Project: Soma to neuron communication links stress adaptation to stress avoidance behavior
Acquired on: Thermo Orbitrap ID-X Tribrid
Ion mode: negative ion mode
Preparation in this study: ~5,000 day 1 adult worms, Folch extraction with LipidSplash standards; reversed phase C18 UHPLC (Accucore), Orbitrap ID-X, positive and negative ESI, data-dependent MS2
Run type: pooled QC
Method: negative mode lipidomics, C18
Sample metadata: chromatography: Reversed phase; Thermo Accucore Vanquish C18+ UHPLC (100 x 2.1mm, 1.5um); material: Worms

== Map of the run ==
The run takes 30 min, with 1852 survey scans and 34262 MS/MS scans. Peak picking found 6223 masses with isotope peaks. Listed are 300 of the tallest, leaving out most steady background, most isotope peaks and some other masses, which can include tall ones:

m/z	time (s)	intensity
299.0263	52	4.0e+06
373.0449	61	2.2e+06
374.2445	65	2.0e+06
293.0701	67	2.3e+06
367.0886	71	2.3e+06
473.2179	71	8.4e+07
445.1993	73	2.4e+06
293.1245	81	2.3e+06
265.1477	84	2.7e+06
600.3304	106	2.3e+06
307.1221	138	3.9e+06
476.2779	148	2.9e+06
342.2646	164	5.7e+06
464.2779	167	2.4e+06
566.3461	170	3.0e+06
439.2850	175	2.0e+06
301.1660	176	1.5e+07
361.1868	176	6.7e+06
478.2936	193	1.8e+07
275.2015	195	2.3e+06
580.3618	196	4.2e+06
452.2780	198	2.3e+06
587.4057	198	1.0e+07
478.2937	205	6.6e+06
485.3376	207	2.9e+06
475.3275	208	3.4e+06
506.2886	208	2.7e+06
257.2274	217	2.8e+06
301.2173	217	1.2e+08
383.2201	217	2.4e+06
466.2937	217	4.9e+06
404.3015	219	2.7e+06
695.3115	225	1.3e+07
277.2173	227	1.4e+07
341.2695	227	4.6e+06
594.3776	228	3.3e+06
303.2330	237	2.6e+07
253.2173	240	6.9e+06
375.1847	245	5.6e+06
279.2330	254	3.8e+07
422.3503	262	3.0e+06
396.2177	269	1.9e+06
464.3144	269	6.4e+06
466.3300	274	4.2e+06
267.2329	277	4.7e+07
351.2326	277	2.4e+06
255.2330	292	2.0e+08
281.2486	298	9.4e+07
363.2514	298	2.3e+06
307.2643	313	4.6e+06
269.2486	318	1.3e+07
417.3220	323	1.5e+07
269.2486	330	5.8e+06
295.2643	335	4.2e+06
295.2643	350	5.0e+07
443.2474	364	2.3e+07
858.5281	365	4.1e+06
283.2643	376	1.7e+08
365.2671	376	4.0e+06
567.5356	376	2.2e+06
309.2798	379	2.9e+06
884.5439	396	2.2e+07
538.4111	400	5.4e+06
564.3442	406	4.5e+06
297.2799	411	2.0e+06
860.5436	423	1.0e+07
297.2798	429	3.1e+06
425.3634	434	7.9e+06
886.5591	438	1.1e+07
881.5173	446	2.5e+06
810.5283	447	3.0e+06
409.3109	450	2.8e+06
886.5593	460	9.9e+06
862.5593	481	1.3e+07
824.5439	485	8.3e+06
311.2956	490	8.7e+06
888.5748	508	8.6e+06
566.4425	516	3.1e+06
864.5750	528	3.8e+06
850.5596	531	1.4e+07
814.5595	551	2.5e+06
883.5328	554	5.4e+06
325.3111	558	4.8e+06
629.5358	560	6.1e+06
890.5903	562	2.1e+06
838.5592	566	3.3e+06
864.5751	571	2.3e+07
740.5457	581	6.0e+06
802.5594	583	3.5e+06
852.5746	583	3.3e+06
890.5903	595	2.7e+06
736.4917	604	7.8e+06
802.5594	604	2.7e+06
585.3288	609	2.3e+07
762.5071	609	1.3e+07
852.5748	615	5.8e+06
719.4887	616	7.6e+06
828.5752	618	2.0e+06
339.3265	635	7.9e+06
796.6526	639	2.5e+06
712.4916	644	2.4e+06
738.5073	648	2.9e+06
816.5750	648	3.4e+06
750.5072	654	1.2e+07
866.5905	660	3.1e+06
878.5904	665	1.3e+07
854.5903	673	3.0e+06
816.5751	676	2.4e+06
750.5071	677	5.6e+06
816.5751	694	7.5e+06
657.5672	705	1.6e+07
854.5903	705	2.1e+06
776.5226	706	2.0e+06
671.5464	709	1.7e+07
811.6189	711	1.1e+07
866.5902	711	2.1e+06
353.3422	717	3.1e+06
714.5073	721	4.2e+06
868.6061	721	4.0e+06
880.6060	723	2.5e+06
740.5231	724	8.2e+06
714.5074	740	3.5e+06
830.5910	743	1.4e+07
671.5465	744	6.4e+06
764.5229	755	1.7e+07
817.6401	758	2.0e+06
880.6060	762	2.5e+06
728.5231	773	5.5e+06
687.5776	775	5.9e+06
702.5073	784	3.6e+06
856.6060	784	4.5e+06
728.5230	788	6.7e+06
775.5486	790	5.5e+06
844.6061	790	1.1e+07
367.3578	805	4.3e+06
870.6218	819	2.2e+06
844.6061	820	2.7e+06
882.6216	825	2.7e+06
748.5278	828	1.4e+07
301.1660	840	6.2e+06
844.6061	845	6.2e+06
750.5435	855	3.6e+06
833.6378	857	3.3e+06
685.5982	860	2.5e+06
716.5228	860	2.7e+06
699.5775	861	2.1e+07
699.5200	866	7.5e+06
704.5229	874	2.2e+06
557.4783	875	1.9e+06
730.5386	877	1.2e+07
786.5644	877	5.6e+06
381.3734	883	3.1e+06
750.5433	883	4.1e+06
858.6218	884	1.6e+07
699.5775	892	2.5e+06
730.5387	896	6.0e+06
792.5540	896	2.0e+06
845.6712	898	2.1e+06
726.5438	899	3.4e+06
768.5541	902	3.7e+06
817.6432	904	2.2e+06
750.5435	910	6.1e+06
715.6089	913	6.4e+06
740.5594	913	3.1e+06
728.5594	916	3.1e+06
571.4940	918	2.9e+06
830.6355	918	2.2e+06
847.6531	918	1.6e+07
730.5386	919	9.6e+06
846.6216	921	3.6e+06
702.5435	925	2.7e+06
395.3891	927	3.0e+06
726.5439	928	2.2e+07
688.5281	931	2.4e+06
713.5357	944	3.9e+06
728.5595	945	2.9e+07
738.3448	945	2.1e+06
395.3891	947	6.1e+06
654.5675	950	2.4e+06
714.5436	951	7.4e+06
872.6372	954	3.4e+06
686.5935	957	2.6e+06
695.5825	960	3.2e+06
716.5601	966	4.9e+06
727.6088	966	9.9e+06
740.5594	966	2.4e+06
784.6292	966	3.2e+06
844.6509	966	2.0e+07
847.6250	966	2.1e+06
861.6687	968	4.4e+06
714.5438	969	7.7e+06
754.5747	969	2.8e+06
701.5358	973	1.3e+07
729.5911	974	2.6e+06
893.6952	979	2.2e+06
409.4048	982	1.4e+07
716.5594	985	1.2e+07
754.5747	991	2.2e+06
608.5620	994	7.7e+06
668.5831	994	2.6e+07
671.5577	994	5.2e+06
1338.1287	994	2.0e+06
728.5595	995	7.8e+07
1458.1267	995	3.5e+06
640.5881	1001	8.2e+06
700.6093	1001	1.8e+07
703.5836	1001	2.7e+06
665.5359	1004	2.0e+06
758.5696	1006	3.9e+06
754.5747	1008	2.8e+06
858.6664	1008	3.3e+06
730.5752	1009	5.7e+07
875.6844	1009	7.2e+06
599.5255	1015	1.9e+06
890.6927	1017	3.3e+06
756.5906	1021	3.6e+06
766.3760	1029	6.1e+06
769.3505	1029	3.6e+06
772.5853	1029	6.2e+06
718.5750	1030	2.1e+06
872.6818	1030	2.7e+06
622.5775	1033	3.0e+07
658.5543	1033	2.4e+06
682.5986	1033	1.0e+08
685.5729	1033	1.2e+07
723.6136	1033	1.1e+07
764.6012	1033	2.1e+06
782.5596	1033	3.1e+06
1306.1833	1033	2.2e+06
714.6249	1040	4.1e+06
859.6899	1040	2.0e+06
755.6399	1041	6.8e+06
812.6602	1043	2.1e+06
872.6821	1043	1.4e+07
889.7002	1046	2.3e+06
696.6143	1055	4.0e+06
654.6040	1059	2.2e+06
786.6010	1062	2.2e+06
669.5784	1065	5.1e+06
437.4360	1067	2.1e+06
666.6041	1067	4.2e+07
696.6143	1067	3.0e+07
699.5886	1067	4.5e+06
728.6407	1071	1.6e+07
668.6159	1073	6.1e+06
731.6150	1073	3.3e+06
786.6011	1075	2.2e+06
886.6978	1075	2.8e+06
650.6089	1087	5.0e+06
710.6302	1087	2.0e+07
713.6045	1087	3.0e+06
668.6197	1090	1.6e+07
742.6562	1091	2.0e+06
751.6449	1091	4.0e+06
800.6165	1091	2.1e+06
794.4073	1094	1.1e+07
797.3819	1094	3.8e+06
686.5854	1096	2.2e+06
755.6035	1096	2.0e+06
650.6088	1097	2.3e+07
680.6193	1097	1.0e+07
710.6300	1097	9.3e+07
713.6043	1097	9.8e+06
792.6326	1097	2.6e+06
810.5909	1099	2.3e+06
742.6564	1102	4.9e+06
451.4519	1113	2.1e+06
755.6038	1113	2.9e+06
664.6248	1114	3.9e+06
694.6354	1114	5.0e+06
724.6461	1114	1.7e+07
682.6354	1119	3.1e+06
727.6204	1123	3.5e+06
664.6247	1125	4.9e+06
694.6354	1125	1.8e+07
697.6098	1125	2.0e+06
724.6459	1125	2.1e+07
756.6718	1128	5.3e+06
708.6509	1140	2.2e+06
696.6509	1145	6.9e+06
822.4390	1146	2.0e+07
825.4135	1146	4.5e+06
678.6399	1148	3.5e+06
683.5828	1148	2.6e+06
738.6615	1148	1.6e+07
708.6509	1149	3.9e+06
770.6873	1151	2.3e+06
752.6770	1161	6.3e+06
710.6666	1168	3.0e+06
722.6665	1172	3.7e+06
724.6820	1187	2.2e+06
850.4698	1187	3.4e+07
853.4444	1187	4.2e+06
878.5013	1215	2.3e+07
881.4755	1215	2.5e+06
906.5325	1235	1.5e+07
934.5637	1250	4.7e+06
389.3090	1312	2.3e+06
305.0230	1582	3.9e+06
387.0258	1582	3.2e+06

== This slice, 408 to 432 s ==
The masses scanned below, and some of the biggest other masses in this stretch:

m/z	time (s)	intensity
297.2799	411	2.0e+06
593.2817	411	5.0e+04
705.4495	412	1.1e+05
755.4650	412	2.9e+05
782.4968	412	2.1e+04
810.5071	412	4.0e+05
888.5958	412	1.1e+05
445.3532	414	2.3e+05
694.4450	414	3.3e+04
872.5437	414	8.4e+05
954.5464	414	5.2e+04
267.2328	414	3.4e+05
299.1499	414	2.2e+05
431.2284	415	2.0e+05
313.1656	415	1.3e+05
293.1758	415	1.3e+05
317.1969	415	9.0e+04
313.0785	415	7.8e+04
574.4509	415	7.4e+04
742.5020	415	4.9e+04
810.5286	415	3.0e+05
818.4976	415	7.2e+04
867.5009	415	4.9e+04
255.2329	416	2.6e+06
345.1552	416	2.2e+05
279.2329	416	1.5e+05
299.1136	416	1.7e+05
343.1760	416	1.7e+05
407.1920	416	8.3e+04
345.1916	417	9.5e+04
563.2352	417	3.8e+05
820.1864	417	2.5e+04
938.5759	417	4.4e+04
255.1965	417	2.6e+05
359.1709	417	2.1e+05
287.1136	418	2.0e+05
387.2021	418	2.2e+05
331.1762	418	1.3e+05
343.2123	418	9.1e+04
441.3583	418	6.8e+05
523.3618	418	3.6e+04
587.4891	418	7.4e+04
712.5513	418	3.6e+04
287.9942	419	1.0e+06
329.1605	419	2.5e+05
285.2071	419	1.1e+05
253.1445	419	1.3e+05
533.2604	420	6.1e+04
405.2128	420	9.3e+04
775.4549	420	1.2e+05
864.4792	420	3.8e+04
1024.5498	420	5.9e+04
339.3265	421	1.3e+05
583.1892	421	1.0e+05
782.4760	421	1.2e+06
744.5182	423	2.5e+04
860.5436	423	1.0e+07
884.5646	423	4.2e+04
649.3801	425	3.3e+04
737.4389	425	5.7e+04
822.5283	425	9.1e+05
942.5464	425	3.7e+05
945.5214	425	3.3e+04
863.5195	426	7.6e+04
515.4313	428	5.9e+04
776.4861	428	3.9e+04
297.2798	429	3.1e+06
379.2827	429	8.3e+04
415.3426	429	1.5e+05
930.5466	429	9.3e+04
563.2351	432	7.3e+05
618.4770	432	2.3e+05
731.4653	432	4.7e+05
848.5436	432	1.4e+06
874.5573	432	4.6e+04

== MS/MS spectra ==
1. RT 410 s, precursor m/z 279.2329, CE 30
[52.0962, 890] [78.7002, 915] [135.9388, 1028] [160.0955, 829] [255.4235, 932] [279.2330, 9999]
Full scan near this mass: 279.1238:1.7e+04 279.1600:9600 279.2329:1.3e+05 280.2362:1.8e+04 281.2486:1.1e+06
Best ion formula, uncertain: C18H31O2-. Another ion of the same compound would help confirm this.

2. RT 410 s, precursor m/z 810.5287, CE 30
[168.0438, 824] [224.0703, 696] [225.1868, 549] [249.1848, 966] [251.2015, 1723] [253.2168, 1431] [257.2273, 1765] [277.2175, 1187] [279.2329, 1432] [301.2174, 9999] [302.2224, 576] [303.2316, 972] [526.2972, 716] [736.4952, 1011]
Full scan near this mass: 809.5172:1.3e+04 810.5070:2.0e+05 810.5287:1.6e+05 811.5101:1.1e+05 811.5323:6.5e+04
Ion C44H77NO10P-, likely [M+CH3COO]- of C42H74NO8P; structure open. Class: Glycerophospholipids. The spectrum may be mixed.
Annotated peaks:
  m/z 301.2174 C20H29O2-
  m/z 279.2329 C18H31O2-
  m/z 277.2175 C18H29O2-
  m/z 257.2273 C19H29-
  m/z 253.2168 C16H29O2-
  m/z 251.2015 C16H27O2-
  m/z 225.1868 C14H25O2-
  m/z 224.0703 C7H15NO5P-
  m/z 168.0438 C4H11NO4P-

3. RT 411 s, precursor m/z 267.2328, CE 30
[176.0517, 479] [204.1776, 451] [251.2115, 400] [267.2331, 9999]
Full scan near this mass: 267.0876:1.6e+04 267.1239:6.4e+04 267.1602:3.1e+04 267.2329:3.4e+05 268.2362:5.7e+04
The ion is C17H31O2-. A better scan would help confirm this.

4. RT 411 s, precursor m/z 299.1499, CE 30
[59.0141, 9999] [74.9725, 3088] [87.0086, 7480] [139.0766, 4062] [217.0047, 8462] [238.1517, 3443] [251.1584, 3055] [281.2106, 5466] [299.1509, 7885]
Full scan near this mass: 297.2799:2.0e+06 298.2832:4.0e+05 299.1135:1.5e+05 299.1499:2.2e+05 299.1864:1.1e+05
Best ion formula, uncertain: C15H23O6-. A better scan would help confirm this. The spectrum may be mixed.

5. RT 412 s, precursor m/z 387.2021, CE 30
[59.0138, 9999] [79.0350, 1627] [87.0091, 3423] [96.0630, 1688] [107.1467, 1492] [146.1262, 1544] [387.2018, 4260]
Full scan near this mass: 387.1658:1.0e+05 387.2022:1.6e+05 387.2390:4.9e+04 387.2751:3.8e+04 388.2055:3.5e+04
Best ion formula, uncertain: C19H31O8-. The spectrum may be mixed.
Annotated peaks:
  m/z 387.2018 precursor
  m/z 87.0091 C3H3O3-
  m/z 59.0138 C2H3O2-

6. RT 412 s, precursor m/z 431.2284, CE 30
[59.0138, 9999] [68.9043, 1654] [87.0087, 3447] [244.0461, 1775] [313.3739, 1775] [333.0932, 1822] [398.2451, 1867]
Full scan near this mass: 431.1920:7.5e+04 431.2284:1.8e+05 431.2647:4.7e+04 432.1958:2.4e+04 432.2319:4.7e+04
The ion is C21H35O9-. A better scan would help confirm this.
Annotated peaks:
  m/z 87.0087 C3H3O3-
  m/z 59.0138 C2H3O2-

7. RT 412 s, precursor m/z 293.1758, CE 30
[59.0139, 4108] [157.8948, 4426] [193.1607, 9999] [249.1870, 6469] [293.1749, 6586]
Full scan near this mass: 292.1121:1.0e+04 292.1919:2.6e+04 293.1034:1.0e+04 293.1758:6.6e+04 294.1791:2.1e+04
Ion C17H25O4-, likely [M-H]- of C17H26O4; structure open.
Annotated peaks:
  m/z 293.1749 precursor
  m/z 249.1870 C16H25O2-
  m/z 193.1607 C13H21O-
  m/z 59.0139 C2H3O2-

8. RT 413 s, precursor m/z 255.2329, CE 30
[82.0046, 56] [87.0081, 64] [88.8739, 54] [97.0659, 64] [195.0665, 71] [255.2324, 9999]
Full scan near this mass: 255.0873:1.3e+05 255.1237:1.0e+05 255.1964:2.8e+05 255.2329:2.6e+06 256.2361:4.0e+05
The ion is C16H31O2-. A better scan would help confirm this.

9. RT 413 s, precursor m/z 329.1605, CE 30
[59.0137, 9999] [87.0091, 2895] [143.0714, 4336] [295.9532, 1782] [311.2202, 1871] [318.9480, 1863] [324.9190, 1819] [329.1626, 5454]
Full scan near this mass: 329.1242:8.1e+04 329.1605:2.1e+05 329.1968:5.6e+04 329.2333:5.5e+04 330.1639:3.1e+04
Ranked ion formulas (unconfirmed): C16H25O7-, score 0.82. Under C16H25O7-: fragments: 143.0714 C7H11O3-, 87.0091 C3H3O3-, 59.0137 C2H3O2-.

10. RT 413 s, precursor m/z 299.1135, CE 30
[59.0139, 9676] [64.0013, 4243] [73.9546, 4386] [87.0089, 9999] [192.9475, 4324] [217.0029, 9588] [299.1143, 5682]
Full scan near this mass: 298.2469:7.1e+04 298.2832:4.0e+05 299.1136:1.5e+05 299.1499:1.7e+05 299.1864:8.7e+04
Best ion formula, uncertain: C14H19O7-. A better scan would help confirm this. The spectrum may be mixed.

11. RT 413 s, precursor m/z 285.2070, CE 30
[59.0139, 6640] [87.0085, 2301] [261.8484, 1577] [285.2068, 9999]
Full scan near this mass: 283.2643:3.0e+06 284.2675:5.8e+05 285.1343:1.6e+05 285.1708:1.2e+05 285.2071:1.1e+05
Ion C16H29O4-, likely [M-H]- of C16H30O4; structure open. The spectrum may be mixed.
Annotated peaks:
  m/z 285.2068 precursor
  m/z 87.0085 C3H3O3-
  m/z 59.0139 C2H3O2-

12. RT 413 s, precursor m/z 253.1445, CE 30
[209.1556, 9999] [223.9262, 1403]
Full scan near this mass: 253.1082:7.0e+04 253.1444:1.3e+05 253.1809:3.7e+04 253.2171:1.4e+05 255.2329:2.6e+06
Ion C14H21O4-, likely [M-H]- of C14H22O4; structure open. A better scan would help confirm this. The spectrum may be mixed.
Ranked candidates for C14H22O4 [M-H]-:
  C=C1C(=O)OC(CCCCCCCC)C1C(=O)O: 0.25
  not listed: 0.75
Annotated peaks:
  m/z 209.1556 C13H21O2-

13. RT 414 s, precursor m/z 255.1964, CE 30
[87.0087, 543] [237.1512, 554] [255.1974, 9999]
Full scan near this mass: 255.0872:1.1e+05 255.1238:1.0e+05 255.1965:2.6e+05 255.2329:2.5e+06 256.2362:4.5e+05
The ion is C15H27O3-. A better scan would help confirm this. The spectrum may be mixed.

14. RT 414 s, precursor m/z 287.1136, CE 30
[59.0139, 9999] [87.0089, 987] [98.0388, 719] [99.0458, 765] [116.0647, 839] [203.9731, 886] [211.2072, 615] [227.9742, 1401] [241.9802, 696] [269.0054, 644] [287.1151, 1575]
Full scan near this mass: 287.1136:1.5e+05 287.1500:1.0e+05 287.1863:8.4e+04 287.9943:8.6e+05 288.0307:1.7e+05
Best ion formula, uncertain: C13H19O7-. The spectrum may be mixed.
Annotated peaks:
  m/z 287.1151 precursor
  m/z 99.0458 C5H7O2-
  m/z 87.0089 C3H3O3-
  m/z 59.0139 C2H3O2-

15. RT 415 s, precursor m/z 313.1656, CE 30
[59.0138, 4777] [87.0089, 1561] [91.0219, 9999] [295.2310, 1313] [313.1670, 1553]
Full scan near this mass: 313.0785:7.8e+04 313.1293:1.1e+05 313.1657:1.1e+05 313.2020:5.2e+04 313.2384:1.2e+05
Best ion formula, uncertain: C16H25O6-. A better scan would help confirm this. The spectrum may be mixed.

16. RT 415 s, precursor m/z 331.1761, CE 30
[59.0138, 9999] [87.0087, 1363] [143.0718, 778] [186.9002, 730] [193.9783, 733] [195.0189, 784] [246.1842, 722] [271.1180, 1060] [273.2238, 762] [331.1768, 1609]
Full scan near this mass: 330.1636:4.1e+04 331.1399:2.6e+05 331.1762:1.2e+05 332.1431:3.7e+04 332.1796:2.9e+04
The ion is C16H27O7-. A better scan would help confirm this. The spectrum may be mixed.
Annotated peaks:
  m/z 331.1768 precursor
  m/z 271.1180 C13H19O6-
  m/z 143.0718 C7H11O3-
  m/z 87.0087 C3H3O3-
  m/z 59.0138 C2H3O2-

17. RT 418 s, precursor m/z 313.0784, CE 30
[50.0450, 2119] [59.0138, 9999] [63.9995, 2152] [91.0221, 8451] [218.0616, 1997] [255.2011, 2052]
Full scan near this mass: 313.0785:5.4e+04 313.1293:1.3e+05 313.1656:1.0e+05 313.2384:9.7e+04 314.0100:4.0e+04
Ranked ion formulas (unconfirmed): C11H21O6S2-, score 0.37. The spectrum may be mixed.

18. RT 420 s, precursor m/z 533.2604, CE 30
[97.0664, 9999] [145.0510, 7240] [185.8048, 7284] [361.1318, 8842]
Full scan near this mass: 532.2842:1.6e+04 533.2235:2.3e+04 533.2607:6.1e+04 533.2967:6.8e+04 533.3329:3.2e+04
Best ion formula, uncertain: C25H41O12-. Another ion of the same compound would help confirm this. The spectrum may be mixed.
Annotated peaks:
  m/z 145.0510 C6H9O4-
  m/z 97.0664 C6H9O-

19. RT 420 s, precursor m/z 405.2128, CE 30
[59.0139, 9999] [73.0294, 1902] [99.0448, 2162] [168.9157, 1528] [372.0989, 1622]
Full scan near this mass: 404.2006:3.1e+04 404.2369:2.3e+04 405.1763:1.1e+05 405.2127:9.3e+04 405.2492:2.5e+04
The ion is C19H33O9-.
Annotated peaks:
  m/z 99.0448 C5H7O2-
  m/z 73.0294 C3H5O2-
  m/z 59.0139 C2H3O2-

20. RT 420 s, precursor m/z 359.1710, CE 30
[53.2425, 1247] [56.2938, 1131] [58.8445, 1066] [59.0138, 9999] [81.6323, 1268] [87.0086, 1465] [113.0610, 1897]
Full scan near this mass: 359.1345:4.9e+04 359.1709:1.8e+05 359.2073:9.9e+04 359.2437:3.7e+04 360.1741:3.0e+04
The ion is C17H27O8-. The spectrum may be mixed.
Annotated peaks:
  m/z 113.0610 C6H9O2-
  m/z 87.0086 C3H3O3-
  m/z 59.0138 C2H3O2-

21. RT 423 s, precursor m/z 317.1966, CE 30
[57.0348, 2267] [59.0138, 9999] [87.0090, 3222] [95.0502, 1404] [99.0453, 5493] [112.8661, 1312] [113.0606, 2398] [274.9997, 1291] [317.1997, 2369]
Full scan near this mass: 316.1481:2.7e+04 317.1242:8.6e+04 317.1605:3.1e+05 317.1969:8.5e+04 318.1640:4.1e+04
The ion is C16H29O6-.
Annotated peaks:
  m/z 317.1997 precursor
  m/z 113.0606 C6H9O2-
  m/z 99.0453 C5H7O2-
  m/z 95.0502 C6H7O-
  m/z 87.0090 C3H3O3-
  m/z 59.0138 C2H3O2-
  m/z 57.0348 C3H5O-

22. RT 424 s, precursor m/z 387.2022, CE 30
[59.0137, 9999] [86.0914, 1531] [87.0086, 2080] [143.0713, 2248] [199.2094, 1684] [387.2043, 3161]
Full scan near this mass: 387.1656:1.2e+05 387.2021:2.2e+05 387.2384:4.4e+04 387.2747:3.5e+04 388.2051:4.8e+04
Best ion formula, uncertain: C19H31O8-.
Annotated peaks:
  m/z 387.2043 precursor
  m/z 143.0713 C7H11O3-
  m/z 87.0086 C3H3O3-
  m/z 59.0137 C2H3O2-

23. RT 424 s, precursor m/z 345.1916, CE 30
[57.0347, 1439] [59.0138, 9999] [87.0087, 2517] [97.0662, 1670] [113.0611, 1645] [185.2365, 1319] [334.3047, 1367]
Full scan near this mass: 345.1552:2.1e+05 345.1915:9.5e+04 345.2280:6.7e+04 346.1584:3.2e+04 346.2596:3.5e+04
The ion is C17H29O7-.
Annotated peaks:
  m/z 113.0611 C6H9O2-
  m/z 97.0662 C6H9O-
  m/z 87.0087 C3H3O3-
  m/z 59.0138 C2H3O2-
  m/z 57.0347 C3H5O-

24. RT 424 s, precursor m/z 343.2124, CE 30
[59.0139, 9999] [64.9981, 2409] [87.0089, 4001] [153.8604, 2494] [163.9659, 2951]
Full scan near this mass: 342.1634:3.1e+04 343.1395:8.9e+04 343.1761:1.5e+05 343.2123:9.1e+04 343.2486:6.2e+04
The ion is C18H31O6-.
Annotated peaks:
  m/z 87.0089 C3H3O3-
  m/z 59.0139 C2H3O2-

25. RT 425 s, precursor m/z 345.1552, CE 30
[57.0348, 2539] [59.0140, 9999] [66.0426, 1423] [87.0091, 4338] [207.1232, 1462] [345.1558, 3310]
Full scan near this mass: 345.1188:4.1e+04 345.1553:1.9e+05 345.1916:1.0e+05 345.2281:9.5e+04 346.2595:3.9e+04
The ion is C16H25O8-.
Annotated peaks:
  m/z 345.1558 precursor
  m/z 207.1232 C9H19O5-
  m/z 87.0091 C3H3O3-
  m/z 59.0140 C2H3O2-
  m/z 57.0348 C3H5O-

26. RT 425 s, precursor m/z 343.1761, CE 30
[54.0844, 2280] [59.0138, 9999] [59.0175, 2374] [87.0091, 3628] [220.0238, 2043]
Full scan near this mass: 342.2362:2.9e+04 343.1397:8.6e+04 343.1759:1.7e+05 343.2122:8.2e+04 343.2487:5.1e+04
The ion is C17H27O7-.
Annotated peaks:
  m/z 87.0091 C3H3O3-
  m/z 59.0138 C2H3O2-

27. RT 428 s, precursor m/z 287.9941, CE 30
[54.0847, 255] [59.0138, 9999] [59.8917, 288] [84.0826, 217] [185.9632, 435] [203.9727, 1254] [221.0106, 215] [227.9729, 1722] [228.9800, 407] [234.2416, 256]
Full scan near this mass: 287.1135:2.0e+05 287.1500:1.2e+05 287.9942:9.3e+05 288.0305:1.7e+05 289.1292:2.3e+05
Neutral losses: C2H4O2 to 227.9729. Ranked ion formulas (unconfirmed): C8H8N3O5P2-, score 0.59. The first would be C8H9N3O5P2 as [M-H]-. Under C8H8N3O5P2-: peaks explained: 227.9729 C6H4N3O3P2-, 203.9727 C4H4N3O3P2-, 59.0138 C2H3O2-.

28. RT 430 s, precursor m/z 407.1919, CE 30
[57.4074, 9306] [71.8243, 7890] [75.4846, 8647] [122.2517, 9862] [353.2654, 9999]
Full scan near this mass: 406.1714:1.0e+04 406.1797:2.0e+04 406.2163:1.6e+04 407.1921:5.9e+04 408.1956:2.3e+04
The ion is C18H31O10-. A better scan would help confirm this. Much of the strong signal is not assigned to this ion.

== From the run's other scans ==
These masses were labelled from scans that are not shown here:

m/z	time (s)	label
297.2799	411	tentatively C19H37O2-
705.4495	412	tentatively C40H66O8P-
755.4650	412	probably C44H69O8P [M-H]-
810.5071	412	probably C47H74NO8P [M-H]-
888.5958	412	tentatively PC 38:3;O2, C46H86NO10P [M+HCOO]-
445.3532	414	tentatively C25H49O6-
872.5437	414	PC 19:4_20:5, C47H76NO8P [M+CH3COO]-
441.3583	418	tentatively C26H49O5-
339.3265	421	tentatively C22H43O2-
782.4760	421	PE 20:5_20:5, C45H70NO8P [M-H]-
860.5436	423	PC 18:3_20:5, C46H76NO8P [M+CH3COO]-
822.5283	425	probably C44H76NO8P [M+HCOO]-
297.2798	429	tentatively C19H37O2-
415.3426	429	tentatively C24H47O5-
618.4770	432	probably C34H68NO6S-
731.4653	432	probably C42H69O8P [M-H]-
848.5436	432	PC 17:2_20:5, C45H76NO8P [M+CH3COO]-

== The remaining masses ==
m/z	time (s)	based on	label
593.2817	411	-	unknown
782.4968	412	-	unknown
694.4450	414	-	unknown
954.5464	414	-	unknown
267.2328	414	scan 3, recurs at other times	probably C17H31O2- (perhaps background, or a peak's tail)
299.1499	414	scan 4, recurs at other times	tentatively C15H23O6- (the spectrum may be mixed) (perhaps background, or a peak's tail)
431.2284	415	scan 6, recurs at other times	probably C21H35O9- (perhaps background, or a peak's tail)
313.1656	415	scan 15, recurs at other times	tentatively C16H25O6- (the spectrum may be mixed) (perhaps background, or a peak's tail)
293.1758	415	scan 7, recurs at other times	probably C17H26O4 [M-H]- (perhaps background, or a peak's tail)
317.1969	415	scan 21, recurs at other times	C16H29O6- (perhaps background, or a peak's tail)
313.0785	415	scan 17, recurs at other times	unknown (perhaps background, or a peak's tail)
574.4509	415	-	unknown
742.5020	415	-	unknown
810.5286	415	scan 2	probably C42H74NO8P [M+CH3COO]- (the spectrum may be mixed)
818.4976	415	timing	probably [M-H+HCOONa]- of the molecule that gives 810.5286 (C42H74NO8P)
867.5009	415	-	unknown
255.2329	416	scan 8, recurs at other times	probably C16H31O2- (perhaps background, or a peak's tail)
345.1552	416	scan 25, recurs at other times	C16H25O8- (perhaps background, or a peak's tail)
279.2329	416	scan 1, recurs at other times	tentatively C18H31O2- (perhaps background, or a peak's tail)
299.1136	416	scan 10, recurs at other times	tentatively C14H19O7- (the spectrum may be mixed) (perhaps background, or a peak's tail)
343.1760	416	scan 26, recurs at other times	C17H27O7- (perhaps background, or a peak's tail)
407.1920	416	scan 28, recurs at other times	probably C18H31O10- (the spectrum may be mixed) (perhaps background, or a peak's tail)
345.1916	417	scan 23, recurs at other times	C17H29O7- (perhaps background, or a peak's tail)
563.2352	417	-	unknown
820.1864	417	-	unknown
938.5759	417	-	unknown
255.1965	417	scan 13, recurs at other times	probably C15H27O3- (the spectrum may be mixed) (perhaps background, or a peak's tail)
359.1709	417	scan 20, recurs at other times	C17H27O8- (the spectrum may be mixed) (perhaps background, or a peak's tail)
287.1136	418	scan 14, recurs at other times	tentatively C13H19O7- (the spectrum may be mixed) (perhaps background, or a peak's tail)
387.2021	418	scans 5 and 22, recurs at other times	tentatively C19H31O8- (the spectrum may be mixed) (perhaps background, or a peak's tail)
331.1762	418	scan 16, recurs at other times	probably C16H27O7- (the spectrum may be mixed) (perhaps background, or a peak's tail)
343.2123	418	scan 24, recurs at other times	C18H31O6- (perhaps background, or a peak's tail)
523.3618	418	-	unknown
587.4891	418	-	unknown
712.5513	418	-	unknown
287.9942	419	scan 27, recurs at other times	unknown (perhaps background, or a peak's tail)
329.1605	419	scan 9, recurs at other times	unknown (perhaps background, or a peak's tail)
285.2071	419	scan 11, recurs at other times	probably C16H30O4 [M-H]- (the spectrum may be mixed) (perhaps background, or a peak's tail)
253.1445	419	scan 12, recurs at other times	probably C14H22O4 [M-H]- (the spectrum may be mixed) (perhaps background, or a peak's tail)
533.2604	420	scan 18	tentatively C25H41O12- (the spectrum may be mixed)
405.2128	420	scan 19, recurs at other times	C19H33O9- (perhaps background, or a peak's tail)
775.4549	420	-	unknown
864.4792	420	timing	probably [M-H+CH3COONa]- of the molecule that gives 782.4760 (PE 20:5_20:5)
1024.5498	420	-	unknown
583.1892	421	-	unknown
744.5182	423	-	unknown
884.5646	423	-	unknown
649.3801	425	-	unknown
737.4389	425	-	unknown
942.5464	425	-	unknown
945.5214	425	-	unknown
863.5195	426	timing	probably [M+NO3]- of the molecule that gives 860.5436 (PC 18:3_20:5)
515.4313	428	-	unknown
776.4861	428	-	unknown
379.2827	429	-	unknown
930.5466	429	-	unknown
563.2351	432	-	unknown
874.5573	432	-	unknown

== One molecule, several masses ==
- At 415 s, 2 masses probably come from one molecule, C42H74NO8P: 810.5286 [M+CH3COO]- and 818.4976 [M-H+HCOONa]-.
- At 421 s, 2 masses probably come from one molecule, PE 20:5_20:5 (C45H70NO8P): 782.4760 [M-H]- and 864.4792 [M-H+CH3COONa]-.
- At 423 s, 2 masses probably come from one molecule, PC 18:3_20:5 (C46H76NO8P): 860.5436 [M+CH3COO]- and 863.5195 [M+NO3]-.